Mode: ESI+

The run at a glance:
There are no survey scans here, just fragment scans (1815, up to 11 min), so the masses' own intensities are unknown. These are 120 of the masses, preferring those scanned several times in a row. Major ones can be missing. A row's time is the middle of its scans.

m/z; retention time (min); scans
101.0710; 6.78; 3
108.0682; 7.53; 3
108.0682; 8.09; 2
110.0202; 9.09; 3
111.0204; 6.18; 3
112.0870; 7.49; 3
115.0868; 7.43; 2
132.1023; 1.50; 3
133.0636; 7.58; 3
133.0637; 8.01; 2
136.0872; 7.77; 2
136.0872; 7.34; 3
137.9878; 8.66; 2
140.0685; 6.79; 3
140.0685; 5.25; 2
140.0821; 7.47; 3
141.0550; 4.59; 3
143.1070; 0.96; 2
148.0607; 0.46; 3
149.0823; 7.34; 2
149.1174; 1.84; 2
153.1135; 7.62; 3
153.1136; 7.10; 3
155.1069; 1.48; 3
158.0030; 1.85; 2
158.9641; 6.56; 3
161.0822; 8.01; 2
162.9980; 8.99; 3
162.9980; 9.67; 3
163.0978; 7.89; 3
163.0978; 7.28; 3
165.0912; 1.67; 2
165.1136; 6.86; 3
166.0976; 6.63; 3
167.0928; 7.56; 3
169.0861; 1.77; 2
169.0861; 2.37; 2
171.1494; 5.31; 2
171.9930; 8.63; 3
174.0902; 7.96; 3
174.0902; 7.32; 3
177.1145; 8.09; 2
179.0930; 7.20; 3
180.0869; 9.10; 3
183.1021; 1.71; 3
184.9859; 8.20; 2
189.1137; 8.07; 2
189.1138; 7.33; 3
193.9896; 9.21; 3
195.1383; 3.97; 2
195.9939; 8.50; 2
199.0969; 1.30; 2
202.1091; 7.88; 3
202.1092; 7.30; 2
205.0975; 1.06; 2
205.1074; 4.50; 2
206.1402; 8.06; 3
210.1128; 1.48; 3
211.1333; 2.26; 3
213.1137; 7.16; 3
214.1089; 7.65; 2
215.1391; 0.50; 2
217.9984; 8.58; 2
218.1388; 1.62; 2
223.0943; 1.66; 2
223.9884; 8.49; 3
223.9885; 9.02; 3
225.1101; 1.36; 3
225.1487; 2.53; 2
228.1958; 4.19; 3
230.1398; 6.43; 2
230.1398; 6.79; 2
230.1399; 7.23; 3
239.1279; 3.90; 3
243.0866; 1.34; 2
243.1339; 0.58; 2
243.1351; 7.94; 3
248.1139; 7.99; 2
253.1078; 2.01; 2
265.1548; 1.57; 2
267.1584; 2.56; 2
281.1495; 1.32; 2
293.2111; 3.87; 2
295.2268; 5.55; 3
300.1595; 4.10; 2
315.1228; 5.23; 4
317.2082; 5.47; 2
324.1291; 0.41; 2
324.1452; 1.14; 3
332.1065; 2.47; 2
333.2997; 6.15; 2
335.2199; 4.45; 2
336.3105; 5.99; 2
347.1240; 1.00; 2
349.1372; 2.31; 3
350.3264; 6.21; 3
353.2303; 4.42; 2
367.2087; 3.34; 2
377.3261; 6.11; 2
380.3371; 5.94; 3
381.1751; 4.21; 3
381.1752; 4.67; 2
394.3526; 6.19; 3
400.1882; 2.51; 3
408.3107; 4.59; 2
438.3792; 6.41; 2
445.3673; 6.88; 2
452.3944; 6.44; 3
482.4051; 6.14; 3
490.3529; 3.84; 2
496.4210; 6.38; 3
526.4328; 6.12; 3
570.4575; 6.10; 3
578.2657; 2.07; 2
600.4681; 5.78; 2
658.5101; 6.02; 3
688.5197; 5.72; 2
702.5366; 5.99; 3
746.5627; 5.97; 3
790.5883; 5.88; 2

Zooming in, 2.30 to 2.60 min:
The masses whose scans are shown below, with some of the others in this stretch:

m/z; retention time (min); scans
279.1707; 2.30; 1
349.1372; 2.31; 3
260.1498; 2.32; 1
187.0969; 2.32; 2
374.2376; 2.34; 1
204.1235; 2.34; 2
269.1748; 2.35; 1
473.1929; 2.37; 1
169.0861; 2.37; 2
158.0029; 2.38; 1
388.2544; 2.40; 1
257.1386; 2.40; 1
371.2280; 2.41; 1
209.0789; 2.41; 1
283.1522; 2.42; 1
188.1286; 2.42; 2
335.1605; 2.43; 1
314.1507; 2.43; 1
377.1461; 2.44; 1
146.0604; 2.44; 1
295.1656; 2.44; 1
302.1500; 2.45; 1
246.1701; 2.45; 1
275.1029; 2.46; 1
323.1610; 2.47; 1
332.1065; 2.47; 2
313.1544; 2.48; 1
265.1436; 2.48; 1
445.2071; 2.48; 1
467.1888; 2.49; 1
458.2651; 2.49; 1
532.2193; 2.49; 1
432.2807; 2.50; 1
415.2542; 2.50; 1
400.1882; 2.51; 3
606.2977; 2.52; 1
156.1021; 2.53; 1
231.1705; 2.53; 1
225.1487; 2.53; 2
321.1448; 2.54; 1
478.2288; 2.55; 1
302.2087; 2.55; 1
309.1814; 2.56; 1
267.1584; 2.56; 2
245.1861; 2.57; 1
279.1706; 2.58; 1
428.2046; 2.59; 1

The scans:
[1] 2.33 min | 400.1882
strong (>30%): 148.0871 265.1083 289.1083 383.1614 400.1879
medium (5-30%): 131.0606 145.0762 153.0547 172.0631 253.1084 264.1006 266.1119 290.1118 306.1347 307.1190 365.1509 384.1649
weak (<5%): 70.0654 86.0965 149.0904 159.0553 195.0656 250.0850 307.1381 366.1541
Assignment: Tentatively Cn1c(CNc2ccc(C(=N)N)cc2)nc2cc(C(=O)Nc3ccccn3)ccc21 (C22H21N7O, [M+H]+). (p = 0.56). Class: Benzimidazoles.
Structure candidates, most likely first: 56% Cn1c(CNc2ccc(C(=N)N)cc2)nc2cc(C(=O)Nc3ccccn3)ccc21 as [M+H]+; 11% Cn1c(CNc2ccc(C#N)cc2)nc2cc(C(=O)Nc3ccccn3)ccc21 as [M+NH4]+; 33% other
Annotated peaks: 131.0606 C8H7N2+; 145.0762 C9H9N2+; 148.0871 C8H10N3+; 172.0631 C10H8N2O+•; 253.1084 C14H13N4O+; 264.1006 C15H12N4O+•; 265.1083 C15H13N4O+; 289.1083 C17H13N4O+; 306.1347 C17H16N5O+; 365.1509 C22H17N6+; 383.1614 C22H19N6O+; 400.1879 C22H22N7O+ precursor

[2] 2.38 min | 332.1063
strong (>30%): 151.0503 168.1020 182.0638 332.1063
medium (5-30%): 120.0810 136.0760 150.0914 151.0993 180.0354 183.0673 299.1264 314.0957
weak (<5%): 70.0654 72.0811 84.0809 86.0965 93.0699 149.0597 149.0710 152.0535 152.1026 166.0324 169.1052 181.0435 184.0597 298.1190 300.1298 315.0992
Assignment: Ion formula C16H18N3O3S+; adduct and structure open. (p = 1.00). Class: Benzimidazoles.
Annotated peaks: 93.0699 C7H9+; 120.0810 C8H10N+; 136.0760 C8H10NO+; 150.0914 C9H12NO+; 151.0503 C7H7N2O2+; 151.0993 C9H13NO+•; 168.1020 C9H14NO2+; 182.0638 C9H12NOS+; 299.1264 C16H17N3O3+•; 314.0957 C16H16N3O2S+; 332.1063 C16H18N3O3S+ precursor

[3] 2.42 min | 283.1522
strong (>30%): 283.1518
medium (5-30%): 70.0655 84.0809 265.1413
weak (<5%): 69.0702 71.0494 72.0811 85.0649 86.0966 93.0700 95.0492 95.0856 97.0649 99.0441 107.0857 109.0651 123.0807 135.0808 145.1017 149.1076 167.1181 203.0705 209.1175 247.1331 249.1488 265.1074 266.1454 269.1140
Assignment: Losses from the precursor: H2O to 265.1413. By mass alone: 167.1181 C9H15N2O+, 149.1076 C9H13N2+, 145.1017 C11H13+, 107.0857 C8H11+, 99.0441 C5H7O2+, 97.0649 C6H9O+, 95.0856 C7H11+, 95.0492 C6H7O+, 93.0700 C7H9+, 86.0966 C5H12N+, 85.0649 C5H9O+, 84.0809 C5H10N+, 72.0811 C4H10N+, 71.0494 C4H7O+, 70.0655 C4H8N+, 69.0702 C5H9+. Tentative formulas, best first: C11H19N6O3+ 0.38. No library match.

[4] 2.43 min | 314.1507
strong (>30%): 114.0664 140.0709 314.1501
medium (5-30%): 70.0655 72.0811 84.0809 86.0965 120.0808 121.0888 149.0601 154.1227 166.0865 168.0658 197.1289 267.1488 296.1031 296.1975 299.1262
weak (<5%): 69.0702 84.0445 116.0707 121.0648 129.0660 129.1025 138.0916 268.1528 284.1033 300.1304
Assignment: By mass alone: 168.0658 C8H10NO3+, 166.0865 C9H12NO2+, 154.1227 C9H16NO+, 140.0709 C7H10NO2+, 138.0916 C8H12NO+, 129.1025 C6H13N2O+, 129.0660 C5H9N2O2+, 121.0648 C8H9O+, 120.0808 C8H10N+, 116.0707 C5H10NO2+, 114.0664 C4H8N3O+, 86.0965 C5H12N+, 84.0809 C5H10N+, 84.0445 C4H6NO+, 72.0811 C4H10N+, 70.0655 C4H8N+, 69.0702 C5H9+. Tentative formulas, best first: C17H20N3O3+ 0.12. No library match.

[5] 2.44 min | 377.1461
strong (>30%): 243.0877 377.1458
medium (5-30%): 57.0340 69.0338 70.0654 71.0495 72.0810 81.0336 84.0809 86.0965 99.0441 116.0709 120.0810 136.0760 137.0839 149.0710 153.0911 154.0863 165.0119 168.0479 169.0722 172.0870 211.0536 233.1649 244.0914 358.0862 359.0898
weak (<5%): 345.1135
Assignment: [M+H]+ of C17H20N4O6, probably Riboflavin, Cc1cc2nc3c(=O)[nH]c(=O)nc-3n(CC(O)C(O)C(O)CO)c2cc1C. (p = 0.78). Class: Pteridines and derivatives.
Structure candidates for C17H20N4O6 [M+H]+, most likely first: 78% Riboflavin, Cc1cc2nc3c(=O)[nH]c(=O)nc-3n(CC(O)C(O)C(O)CO)c2cc1C; 5% Cc1cc2nc(-c3nnco3)c(=O)n(CC(O)C(O)C(O)CO)c2cc1C; 5% Cc1cc2nc3[nH]c(=O)n(CC(O)C(O)C(O)CO)c(=O)c3nc2cc1C; 5% Cc1cccc2c1nc1c(=O)n(C)c(=O)nc-1n2CC(O)C(O)C(O)CO; 7% other
Annotated peaks: 57.0340 C3H5O+; 69.0338 C4H5O+; 70.0654 C4H8N+; 71.0495 C4H7O+; 72.0810 C4H10N+; 81.0336 C5H5O+; 84.0809 C5H10N+; 86.0965 C5H12N+; 99.0441 C5H7O2+; 116.0709 C5H10NO2+; 120.0810 C8H10N+; 136.0760 C8H10NO+; 149.0710 C8H9N2O+; 153.0911 C9H13O2+; 154.0863 C8H12NO2+; 169.0722 C6H9N4O2+; 172.0870 C10H10N3+; 233.1649 C14H21N2O+; 243.0877 C12H11N4O2+ (*n1c2nc(=O)[nH]c(=O)c-2nc2cc(C)c(C)cc21); 377.1458 C17H21N4O6+ precursor

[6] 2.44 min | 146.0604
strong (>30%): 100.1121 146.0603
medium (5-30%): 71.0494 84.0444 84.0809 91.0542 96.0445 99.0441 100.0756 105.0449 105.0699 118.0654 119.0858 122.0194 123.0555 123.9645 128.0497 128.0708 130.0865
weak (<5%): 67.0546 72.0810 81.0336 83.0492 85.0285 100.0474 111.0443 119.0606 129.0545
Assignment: Tentative composition C9H8NO+. Much of the strong signal is not assigned to this ion.

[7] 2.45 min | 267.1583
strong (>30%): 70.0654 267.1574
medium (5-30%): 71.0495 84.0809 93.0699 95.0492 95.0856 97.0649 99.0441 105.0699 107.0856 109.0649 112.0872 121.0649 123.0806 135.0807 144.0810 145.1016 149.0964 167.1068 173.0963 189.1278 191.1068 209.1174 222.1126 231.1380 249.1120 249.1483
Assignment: Losses from the precursor: H2O to 249.1483, 2 H2O to 231.1380. By mass alone: 167.1068 C10H15O2+, 149.0964 C10H13O+, 145.1016 C11H13+, 144.0810 C10H10N+, 135.0807 C9H11O+, 123.0806 C8H11O+, 121.0649 C8H9O+, 112.0872 C5H10N3+, 109.0649 C7H9O+, 107.0856 C8H11+, 105.0699 C8H9+, 99.0441 C5H7O2+, 97.0649 C6H9O+, 95.0856 C7H11+, 95.0492 C6H7O+, 93.0699 C7H9+, 84.0809 C5H10N+, 71.0495 C4H7O+, 70.0654 C4H8N+. No formula scored well. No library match.

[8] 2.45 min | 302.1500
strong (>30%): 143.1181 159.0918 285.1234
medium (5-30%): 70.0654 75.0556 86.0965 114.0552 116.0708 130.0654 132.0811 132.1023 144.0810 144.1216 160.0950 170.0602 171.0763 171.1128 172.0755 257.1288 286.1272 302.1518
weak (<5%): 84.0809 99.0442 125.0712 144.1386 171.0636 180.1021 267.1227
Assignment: Likely trp-pro, NC(Cc1c[nH]c2ccccc12)C(=O)N1CCCC1C(=O)O or a close isomer (C16H19N3O3, [M+H]+). (p = 0.80). Class: Carboxylic acids and derivatives.
Annotated peaks: 70.0654 C4H8N+; 75.0556 C2H7N2O+; 84.0809 C5H10N+; 86.0965 C5H12N+; 114.0552 C5H8NO2+; 116.0708 C5H10NO2+; 130.0654 C9H8N+; 132.0811 C9H10N+; 132.1023 C6H14NO2+; 143.1181 C7H15N2O+; 144.0810 C10H10N+; 159.0918 C10H11N2+; 170.0602 C11H8NO+; 171.0763 C7H11N2O3+; 171.1128 C8H15N2O2+; 172.0755 C11H10NO+; 257.1288 C15H17N2O2+; 285.1234 C16H17N2O3+; 302.1518 C16H20N3O3+ precursor

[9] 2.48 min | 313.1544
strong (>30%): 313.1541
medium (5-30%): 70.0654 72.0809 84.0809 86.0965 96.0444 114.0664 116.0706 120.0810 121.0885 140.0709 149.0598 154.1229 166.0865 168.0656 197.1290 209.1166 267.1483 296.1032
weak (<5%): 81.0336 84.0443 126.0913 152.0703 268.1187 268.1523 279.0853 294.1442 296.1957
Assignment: Likely formula C18H20N2O3 ([M+H]+, ion C18H21N2O3+). (p = 0.91). Class: Carboxylic acids and derivatives.
Structure candidates for C18H20N2O3 [M+H]+, most likely first: 46% Phe-Phe, NC(Cc1ccccc1)C(=O)NC(Cc1ccccc1)C(=O)O; 54% other
Annotated peaks: 70.0654 C4H8N+; 72.0809 C4H10N+; 81.0336 C5H5O+; 84.0443 C4H6NO+; 84.0809 C5H10N+; 86.0965 C5H12N+; 96.0444 C5H6NO+; 116.0706 C5H10NO2+; 120.0810 C8H10N+; 121.0885 C8H11N+•; 126.0913 C7H12NO+; 140.0709 C7H10NO2+; 149.0598 C9H9O2+; 152.0703 C8H10NO2+; 154.1229 C9H16NO+; 166.0865 C9H12NO2+; 168.0656 C8H10NO3+; 197.1290 C10H17N2O2+; 209.1166 C12H17O3+; 313.1541 C18H21N2O3+ precursor

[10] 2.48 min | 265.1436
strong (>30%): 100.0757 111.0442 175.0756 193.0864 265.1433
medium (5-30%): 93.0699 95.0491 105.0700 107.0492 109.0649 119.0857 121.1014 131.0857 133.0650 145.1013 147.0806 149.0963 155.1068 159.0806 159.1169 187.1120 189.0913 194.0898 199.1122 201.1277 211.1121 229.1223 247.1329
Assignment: Ion formula C15H21O4+; adduct and structure open. (p = 1.00).
Annotated peaks: 93.0699 C7H9+; 95.0491 C6H7O+; 105.0700 C8H9+; 107.0492 C7H7O+; 109.0649 C7H9O+; 111.0442 C6H7O2+; 119.0857 C9H11+; 121.1014 C9H13+; 131.0857 C10H11+; 133.0650 C9H9O+; 145.1013 C11H13+; 147.0806 C10H11O+; 149.0963 C10H13O+; 155.1068 C9H15O2+; 159.0806 C11H11O+; 159.1169 C12H15+; 175.0756 C11H11O2+; 187.1120 C13H15O+; 189.0913 C12H13O2+; 193.0864 C11H13O3+; 199.1122 C14H15O+; 201.1277 C14H17O+; 211.1121 C15H15O+; 229.1223 C15H17O2+; 247.1329 C15H19O3+; 265.1433 C15H21O4+ precursor

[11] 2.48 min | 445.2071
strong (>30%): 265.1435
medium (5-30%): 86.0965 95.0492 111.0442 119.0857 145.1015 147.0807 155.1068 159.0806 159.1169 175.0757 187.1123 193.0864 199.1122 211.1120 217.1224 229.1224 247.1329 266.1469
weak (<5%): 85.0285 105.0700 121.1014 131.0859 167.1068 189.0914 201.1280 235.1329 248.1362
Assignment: Level 2: C21H32O10 | [M+H]+ | CC(C=CC1(O)C2(C)COC1(C)CC(OC1OC(CO)C(O)C(O)C1O)C2)=CC(=O)O Regioisomers cannot be ruled out by MS2. Compound class: Prenol lipids.
Annotated peaks: 85.0285 C4H5O2+; 95.0492 C6H7O+; 105.0700 C8H9+; 111.0442 C6H7O2+; 119.0857 C9H11+; 131.0859 C10H11+; 145.1015 C11H13+; 147.0807 C10H11O+; 159.0806 C11H11O+; 159.1169 C12H15+; 175.0757 C11H11O2+; 187.1123 C13H15O+; 189.0914 C12H13O2+; 193.0864 C11H13O3+; 199.1122 C14H15O+; 201.1280 C14H17O+; 211.1120 C15H15O+; 217.1224 C14H17O2+; 229.1224 C15H17O2+; 247.1329 C15H19O3+; 265.1435 C15H21O4+

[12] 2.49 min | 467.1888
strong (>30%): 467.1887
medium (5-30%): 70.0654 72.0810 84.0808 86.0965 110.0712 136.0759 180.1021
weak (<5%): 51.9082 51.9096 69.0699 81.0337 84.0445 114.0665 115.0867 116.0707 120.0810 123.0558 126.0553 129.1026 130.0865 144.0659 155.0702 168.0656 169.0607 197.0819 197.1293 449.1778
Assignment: Comes out with scan 11, and together they fit one molecule, C21H32O10, as [M+H]+ there and [M+Na]+ here. Without that clue: Losses from the precursor: H2O to 449.1778. Tentative formulas, best first: C19H27N6O8+ 0.62. Top candidate: [M+H]+ of C19H26N6O8. Under C19H27N6O8+: assigned ions: 449.1778 C19H25N6O7+, 197.1293 C10H17N2O2+, 180.1021 C10H14NO2+, 169.0607 C7H9N2O3+, 168.0656 C8H10NO3+, 155.0702 C8H11O3+, 144.0659 C6H10NO3+, 136.0759 C8H10NO+, 130.0865 C6H12NO2+, 129.1026 C6H13N2O+, 126.0553 C6H8NO2+, 123.0558 C6H7N2O+, 120.0810 C8H10N+, 116.0707 C5H10NO2+, 115.0867 C5H11N2O+, 114.0665 C4H8N3O+, 110.0712 C5H8N3+, 86.0965 C5H12N+, 84.0808 C5H10N+, 84.0445 C4H6NO+, 81.0337 C5H5O+, 72.0810 C4H10N+, 70.0654 C4H8N+, 69.0699 C5H9+. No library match.

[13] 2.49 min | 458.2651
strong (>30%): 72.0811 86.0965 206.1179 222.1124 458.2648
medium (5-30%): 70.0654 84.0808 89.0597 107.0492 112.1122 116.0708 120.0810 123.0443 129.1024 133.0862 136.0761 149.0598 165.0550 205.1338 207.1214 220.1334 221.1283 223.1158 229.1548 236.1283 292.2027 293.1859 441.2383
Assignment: Likely formula C25H35N3O5 ([M+H]+, ion C25H36N3O5+). (p = 0.96). Class: Phenols.
Structure candidates for C25H35N3O5 [M+H]+, most likely first: 10% NCCCCN(CCCNC(=O)CCc1ccc(O)cc1)C(=O)CCc1ccc(O)c(O)c1 (in silico); 6% NCCCCN(CCCNC(=O)CCc1ccc(O)c(O)c1)C(=O)CCc1ccc(O)cc1 (in silico); 84% other
Annotated peaks: 70.0654 C4H8N+; 72.0811 C4H10N+; 84.0808 C5H10N+; 86.0965 C5H12N+; 107.0492 C7H7O+; 112.1122 C7H14N+; 116.0708 C5H10NO2+; 120.0810 C8H10N+; 123.0443 C7H7O2+; 129.1024 C6H13N2O+; 136.0761 C8H10NO+; 149.0598 C9H9O2+; 165.0550 C9H9O3+; 205.1338 C12H17N2O+; 206.1179 C12H16NO2+; 220.1334 C13H18NO2+; 221.1283 C12H17N2O2+; 222.1124 C12H16NO3+; 229.1548 C11H21N2O3+; 236.1283 C13H18NO3+; 292.2027 C16H26N3O2+; 293.1859 C16H25N2O3+; 441.2383 C25H33N2O5+; 458.2648 C25H36N3O5+ precursor

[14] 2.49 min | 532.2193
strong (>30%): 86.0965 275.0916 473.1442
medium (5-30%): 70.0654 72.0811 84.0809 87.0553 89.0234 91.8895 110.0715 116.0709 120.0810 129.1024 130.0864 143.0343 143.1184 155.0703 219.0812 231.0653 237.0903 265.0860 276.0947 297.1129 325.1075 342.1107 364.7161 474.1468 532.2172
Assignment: Tentative composition C27H34NO10+. This scan alone may not settle the call. (p = 0.57).
Annotated peaks: 70.0654 C4H8N+; 72.0811 C4H10N+; 84.0809 C5H10N+; 86.0965 C5H12N+; 89.0234 C3H5O3+; 116.0709 C5H10NO2+; 120.0810 C8H10N+; 130.0864 C6H12NO2+; 143.0343 C6H7O4+; 155.0703 C8H11O3+; 219.0812 C16H11O+; 231.0653 C13H11O4+; 237.0903 C16H13O2+; 265.0860 C17H13O3+; 275.0916 C15H15O5+; 297.1129 C18H17O4+; 325.1075 C19H17O5+; 473.1442 C24H25O10+; 532.2172 C27H34NO10+ precursor

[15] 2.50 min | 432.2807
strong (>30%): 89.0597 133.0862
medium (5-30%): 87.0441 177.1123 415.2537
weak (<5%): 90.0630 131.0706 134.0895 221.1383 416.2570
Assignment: [M+NH4]+ of C18H38O10, probably Nonaethylene glycol, OCCOCCOCCOCCOCCOCCOCCOCCOCCO. (p = 0.88). Class: Organooxygen compounds.
Structure candidates for C18H38O10 [M+NH4]+, most likely first: 88% Nonaethylene glycol, OCCOCCOCCOCCOCCOCCOCCOCCOCCO; 12% other
Annotated peaks: 87.0441 C4H7O2+; 89.0597 C4H9O2+ (*CCOCCO); 133.0862 C6H13O3+ (*CCOCCOCCO); 177.1123 C8H17O4+ (*CCOCCOCCOCCO); 415.2537 C18H39O10+

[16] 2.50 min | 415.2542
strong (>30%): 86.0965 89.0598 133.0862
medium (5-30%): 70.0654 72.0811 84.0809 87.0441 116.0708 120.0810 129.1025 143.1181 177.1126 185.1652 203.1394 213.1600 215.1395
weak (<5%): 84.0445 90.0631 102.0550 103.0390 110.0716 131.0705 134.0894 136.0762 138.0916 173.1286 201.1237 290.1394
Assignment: Appears at about the same time as scan 15, and the two masses fit one molecule, C18H38O10, as [M+NH4]+ there and [M+H]+ here. Without that clue: By mass alone: 143.1181 C7H15N2O+, 133.0862 C6H13O3+, 129.1025 C6H13N2O+, 120.0810 C8H10N+, 116.0708 C5H10NO2+, 89.0598 C4H9O2+, 87.0441 C4H7O2+, 86.0965 C5H12N+, 84.0809 C5H10N+, 72.0811 C4H10N+, 70.0654 C4H8N+. No formula scored well. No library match.

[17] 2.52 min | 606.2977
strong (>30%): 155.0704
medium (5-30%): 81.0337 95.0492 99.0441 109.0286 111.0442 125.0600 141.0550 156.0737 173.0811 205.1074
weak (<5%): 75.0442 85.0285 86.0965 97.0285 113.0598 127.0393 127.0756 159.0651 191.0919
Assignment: Likely formula C24H44O16 ([M+NH4]+, ion C24H48NO16+). (p = 0.95). Class: Organooxygen compounds.
Structure candidates for C24H44O16 [M+NH4]+, most likely first: 44% COCC1OC(OC2C(COC)OC(OC3C(COC)OC(O)C(OC)C3O)C(OC)C2O)C(OC)C(O)C1O; 8% COC1C(O)OC(CO)C(OC2OC(CO)C(OC3OC(CO)C(O)C(OC)C3OC)C(OC)C2OC)C1OC; 6% COCC1OC(OC2C(COC)OC(OC3C(COC)OC(O)C(O)C3OC)C(O)C2OC)C(O)C(OC)C1O; 42% other
Annotated peaks: 81.0337 C5H5O+; 95.0492 C6H7O+; 99.0441 C5H7O2+; 109.0286 C6H5O2+; 111.0442 C6H7O2+; 125.0600 C7H9O2+; 127.0756 C7H11O2+; 141.0550 C7H9O3+; 155.0704 C8H11O3+; 173.0811 C8H13O4+; 205.1074 C9H17O5+

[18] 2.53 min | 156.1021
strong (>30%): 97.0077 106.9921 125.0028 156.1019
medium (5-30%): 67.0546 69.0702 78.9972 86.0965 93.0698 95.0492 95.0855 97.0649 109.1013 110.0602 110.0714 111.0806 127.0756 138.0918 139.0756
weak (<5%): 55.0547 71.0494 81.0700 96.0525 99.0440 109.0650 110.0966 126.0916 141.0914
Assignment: Ion formula C8H14NO2+; adduct and structure open. Much of the strong signal is not assigned to this ion.

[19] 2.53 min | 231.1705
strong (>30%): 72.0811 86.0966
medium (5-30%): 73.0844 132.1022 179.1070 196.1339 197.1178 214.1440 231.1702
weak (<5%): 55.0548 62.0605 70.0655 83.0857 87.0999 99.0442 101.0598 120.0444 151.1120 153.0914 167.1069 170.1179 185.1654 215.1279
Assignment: Likely formula C11H22N2O3 ([M+H]+, ion C11H23N2O3+). (p = 0.98). Class: Carboxylic acids and derivatives.
Structure candidates for C11H22N2O3 [M+H]+, most likely first: 17% Valylleucine, CC(C)CC(NC(=O)C(N)C(C)C)C(=O)O; 11% ValylIsoleucine, CCC(C)C(NC(=O)C(N)C(C)C)C(=O)O; 72% other
Annotated peaks: 55.0548 C4H7+; 62.0605 C2H8NO+; 72.0811 C4H10N+; 86.0966 C5H12N+; 132.1022 C6H14NO2+; 196.1339 C11H18NO2+; 214.1440 C11H20NO3+; 231.1702 C11H23N2O3+ precursor

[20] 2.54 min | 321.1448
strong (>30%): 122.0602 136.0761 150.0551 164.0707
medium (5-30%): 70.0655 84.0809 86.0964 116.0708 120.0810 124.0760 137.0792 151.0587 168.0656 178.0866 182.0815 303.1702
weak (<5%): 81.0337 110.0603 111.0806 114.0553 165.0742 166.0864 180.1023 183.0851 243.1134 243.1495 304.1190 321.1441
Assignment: Tentative composition C16H21N2O5+. This ion alone may not settle the call. (p = 0.70).
Annotated peaks: 70.0655 C4H8N+; 84.0809 C5H10N+; 86.0964 C5H12N+; 110.0603 C6H8NO+; 116.0708 C5H10NO2+; 120.0810 C8H10N+; 122.0602 C7H8NO+; 124.0760 C7H10NO+; 136.0761 C8H10NO+; 150.0551 C8H8NO2+; 164.0707 C9H10NO2+; 168.0656 C8H10NO3+; 178.0866 C10H12NO2+; 180.1023 C10H14NO2+; 182.0815 C9H12NO3+; 321.1441 C16H21N2O5+ precursor

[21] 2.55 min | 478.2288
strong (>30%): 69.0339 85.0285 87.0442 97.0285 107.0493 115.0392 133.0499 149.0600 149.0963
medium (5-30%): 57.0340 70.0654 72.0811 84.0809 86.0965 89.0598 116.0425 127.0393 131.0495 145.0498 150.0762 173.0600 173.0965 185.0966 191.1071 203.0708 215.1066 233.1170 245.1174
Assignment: [M+NH4]+ of C21H32O11; a weak lead is CC(CCc1ccc(O)cc1)OC1OC(COC2OCC(O)(CO)C2O)C(O)C(O)C1O or something close to it. (p = 0.62). Class: Fatty Acyls.
Annotated peaks: 57.0340 C3H5O+; 69.0339 C4H5O+; 85.0285 C4H5O2+; 87.0442 C4H7O2+; 89.0598 C4H9O2+; 97.0285 C5H5O2+; 107.0493 C7H7O+; 115.0392 C5H7O3+; 127.0393 C6H7O3+; 131.0495 C9H7O+; 133.0499 C5H9O4+; 145.0498 C6H9O4+; 149.0600 C9H9O2+; 149.0963 C10H13O+; 150.0762 C5H12NO4+; 173.0600 C11H9O2+; 173.0965 C12H13O+; 185.0966 C13H13O+; 191.1071 C12H15O2+; 203.0708 C12H11O3+; 215.1066 C14H15O2+; 233.1170 C14H17O3+; 245.1174 C15H17O3+

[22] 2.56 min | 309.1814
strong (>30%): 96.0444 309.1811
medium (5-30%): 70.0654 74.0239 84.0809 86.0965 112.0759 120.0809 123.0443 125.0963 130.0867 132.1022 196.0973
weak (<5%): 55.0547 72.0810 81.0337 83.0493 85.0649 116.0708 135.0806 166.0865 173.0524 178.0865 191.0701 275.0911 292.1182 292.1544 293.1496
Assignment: Tentative composition C16H25N2O4+. (p = 0.68). Class: Carboxylic acids and derivatives. This scan alone may not settle the call.
Annotated peaks: 55.0547 C4H7+; 70.0654 C4H8N+; 72.0810 C4H10N+; 74.0239 C2H4NO2+; 81.0337 C5H5O+; 83.0493 C5H7O+; 84.0809 C5H10N+; 85.0649 C5H9O+; 86.0965 C5H12N+; 96.0444 C5H6NO+; 112.0759 C6H10NO+; 116.0708 C5H10NO2+; 120.0809 C8H10N+; 123.0443 C7H7O2+; 125.0963 C8H13O+; 130.0867 C6H12NO2+; 132.1022 C6H14NO2+; 135.0806 C9H11O+; 166.0865 C9H12NO2+; 178.0865 C10H12NO2+; 191.0701 C11H11O3+; 196.0973 C10H14NO3+; 292.1544 C16H22NO4+; 293.1496 C15H21N2O4+; 309.1811 C16H25N2O4+ precursor

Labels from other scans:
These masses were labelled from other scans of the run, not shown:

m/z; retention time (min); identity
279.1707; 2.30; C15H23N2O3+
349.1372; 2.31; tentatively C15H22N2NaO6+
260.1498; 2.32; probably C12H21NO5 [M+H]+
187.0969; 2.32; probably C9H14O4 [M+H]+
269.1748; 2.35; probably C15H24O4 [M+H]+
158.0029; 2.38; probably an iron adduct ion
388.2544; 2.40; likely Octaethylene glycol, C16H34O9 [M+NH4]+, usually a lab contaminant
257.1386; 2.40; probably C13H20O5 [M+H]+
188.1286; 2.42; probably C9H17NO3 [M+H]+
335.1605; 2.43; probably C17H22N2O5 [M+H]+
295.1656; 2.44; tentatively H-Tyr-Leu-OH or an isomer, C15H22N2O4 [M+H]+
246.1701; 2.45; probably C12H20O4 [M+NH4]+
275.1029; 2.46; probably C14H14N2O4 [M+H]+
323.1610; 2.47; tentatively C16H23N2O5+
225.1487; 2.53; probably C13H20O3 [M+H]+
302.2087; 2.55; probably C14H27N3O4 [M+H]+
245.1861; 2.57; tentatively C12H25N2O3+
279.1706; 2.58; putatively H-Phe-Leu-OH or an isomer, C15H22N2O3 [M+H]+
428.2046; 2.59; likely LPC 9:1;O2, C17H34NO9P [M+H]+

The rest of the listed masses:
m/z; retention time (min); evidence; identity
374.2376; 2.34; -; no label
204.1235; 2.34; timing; probably [M+NH4]+ of the molecule that gives 187.0969 (C9H14O4)
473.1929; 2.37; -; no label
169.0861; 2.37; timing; probably [M+H-H2O]+ of the molecule that gives 187.0969 (C9H14O4)
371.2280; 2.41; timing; probably [M+H]+ of the molecule that gives 388.2544 (likely Octaethylene glycol), usually a lab contaminant
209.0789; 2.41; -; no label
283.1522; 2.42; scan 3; no label
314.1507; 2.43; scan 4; no label
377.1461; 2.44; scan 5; likely Riboflavin, C17H20N4O6 [M+H]+
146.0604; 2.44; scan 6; tentatively C9H8NO+ (the spectrum may be mixed)
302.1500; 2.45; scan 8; likely trp-pro or an isomer, C16H19N3O3 [M+H]+
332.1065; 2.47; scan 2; C16H18N3O3S+
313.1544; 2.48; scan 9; probably C18H20N2O3 [M+H]+
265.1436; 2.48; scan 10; C15H21O4+
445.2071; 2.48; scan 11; putatively CC(C=CC1(O)C2(C)COC1(C)CC(OC1OC(CO)C(O)C(O)C1O)C2)=CC(=O)O or an isomer, C21H32O10 [M+H]+
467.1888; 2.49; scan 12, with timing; probably [M+Na]+ of the molecule that gives 445.2071 (C21H32O10)
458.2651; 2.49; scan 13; probably C25H35N3O5 [M+H]+
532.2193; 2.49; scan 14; tentatively C27H34NO10+
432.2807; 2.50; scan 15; likely Nonaethylene glycol, C18H38O10 [M+NH4]+, usually a lab contaminant
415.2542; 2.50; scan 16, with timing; probably [M+H]+ of the molecule that gives 432.2807 (likely Nonaethylene glycol), usually a lab contaminant
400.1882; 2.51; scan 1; tentatively Cn1c(CNc2ccc(C(=N)N)cc2)nc2cc(C(=O)Nc3ccccn3)ccc21, C22H21N7O [M+H]+
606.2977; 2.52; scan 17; probably C24H44O16 [M+NH4]+
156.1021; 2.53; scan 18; probably C8H14NO2+ (the spectrum may be mixed)
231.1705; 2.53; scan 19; probably C11H22N2O3 [M+H]+
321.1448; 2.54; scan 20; tentatively C16H21N2O5+
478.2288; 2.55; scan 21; tentatively CC(CCc1ccc(O)cc1)OC1OC(COC2OCC(O)(CO)C2O)C(O)C(O)C1O or an isomer, C21H32O11 [M+NH4]+
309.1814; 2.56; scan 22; tentatively C16H25N2O4+
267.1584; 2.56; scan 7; no label

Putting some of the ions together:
- At 2.32 min, 3 masses probably come from one molecule, C9H14O4: 187.0969 [M+H]+, 204.1235 [M+NH4]+ and 169.0861 [M+H-H2O]+.
- At 2.40 min, 2 masses probably come from one molecule, likely Octaethylene glycol (C16H34O9), usually a lab contaminant: 388.2544 [M+NH4]+ and 371.2280 [M+H]+.
- At 2.48 min, 2 masses probably come from one molecule, putatively CC(C=CC1(O)C2(C)COC1(C)CC(OC1OC(CO)C(O)C(O)C1O)C2)=CC(=O)O or an isomer (C21H32O10): 445.2071 [M+H]+ and 467.1888 [M+Na]+.
- At 2.50 min, 2 masses probably come from one molecule, likely Nonaethylene glycol (C18H38O10), usually a lab contaminant: 432.2807 [M+NH4]+ and 415.2542 [M+H]+.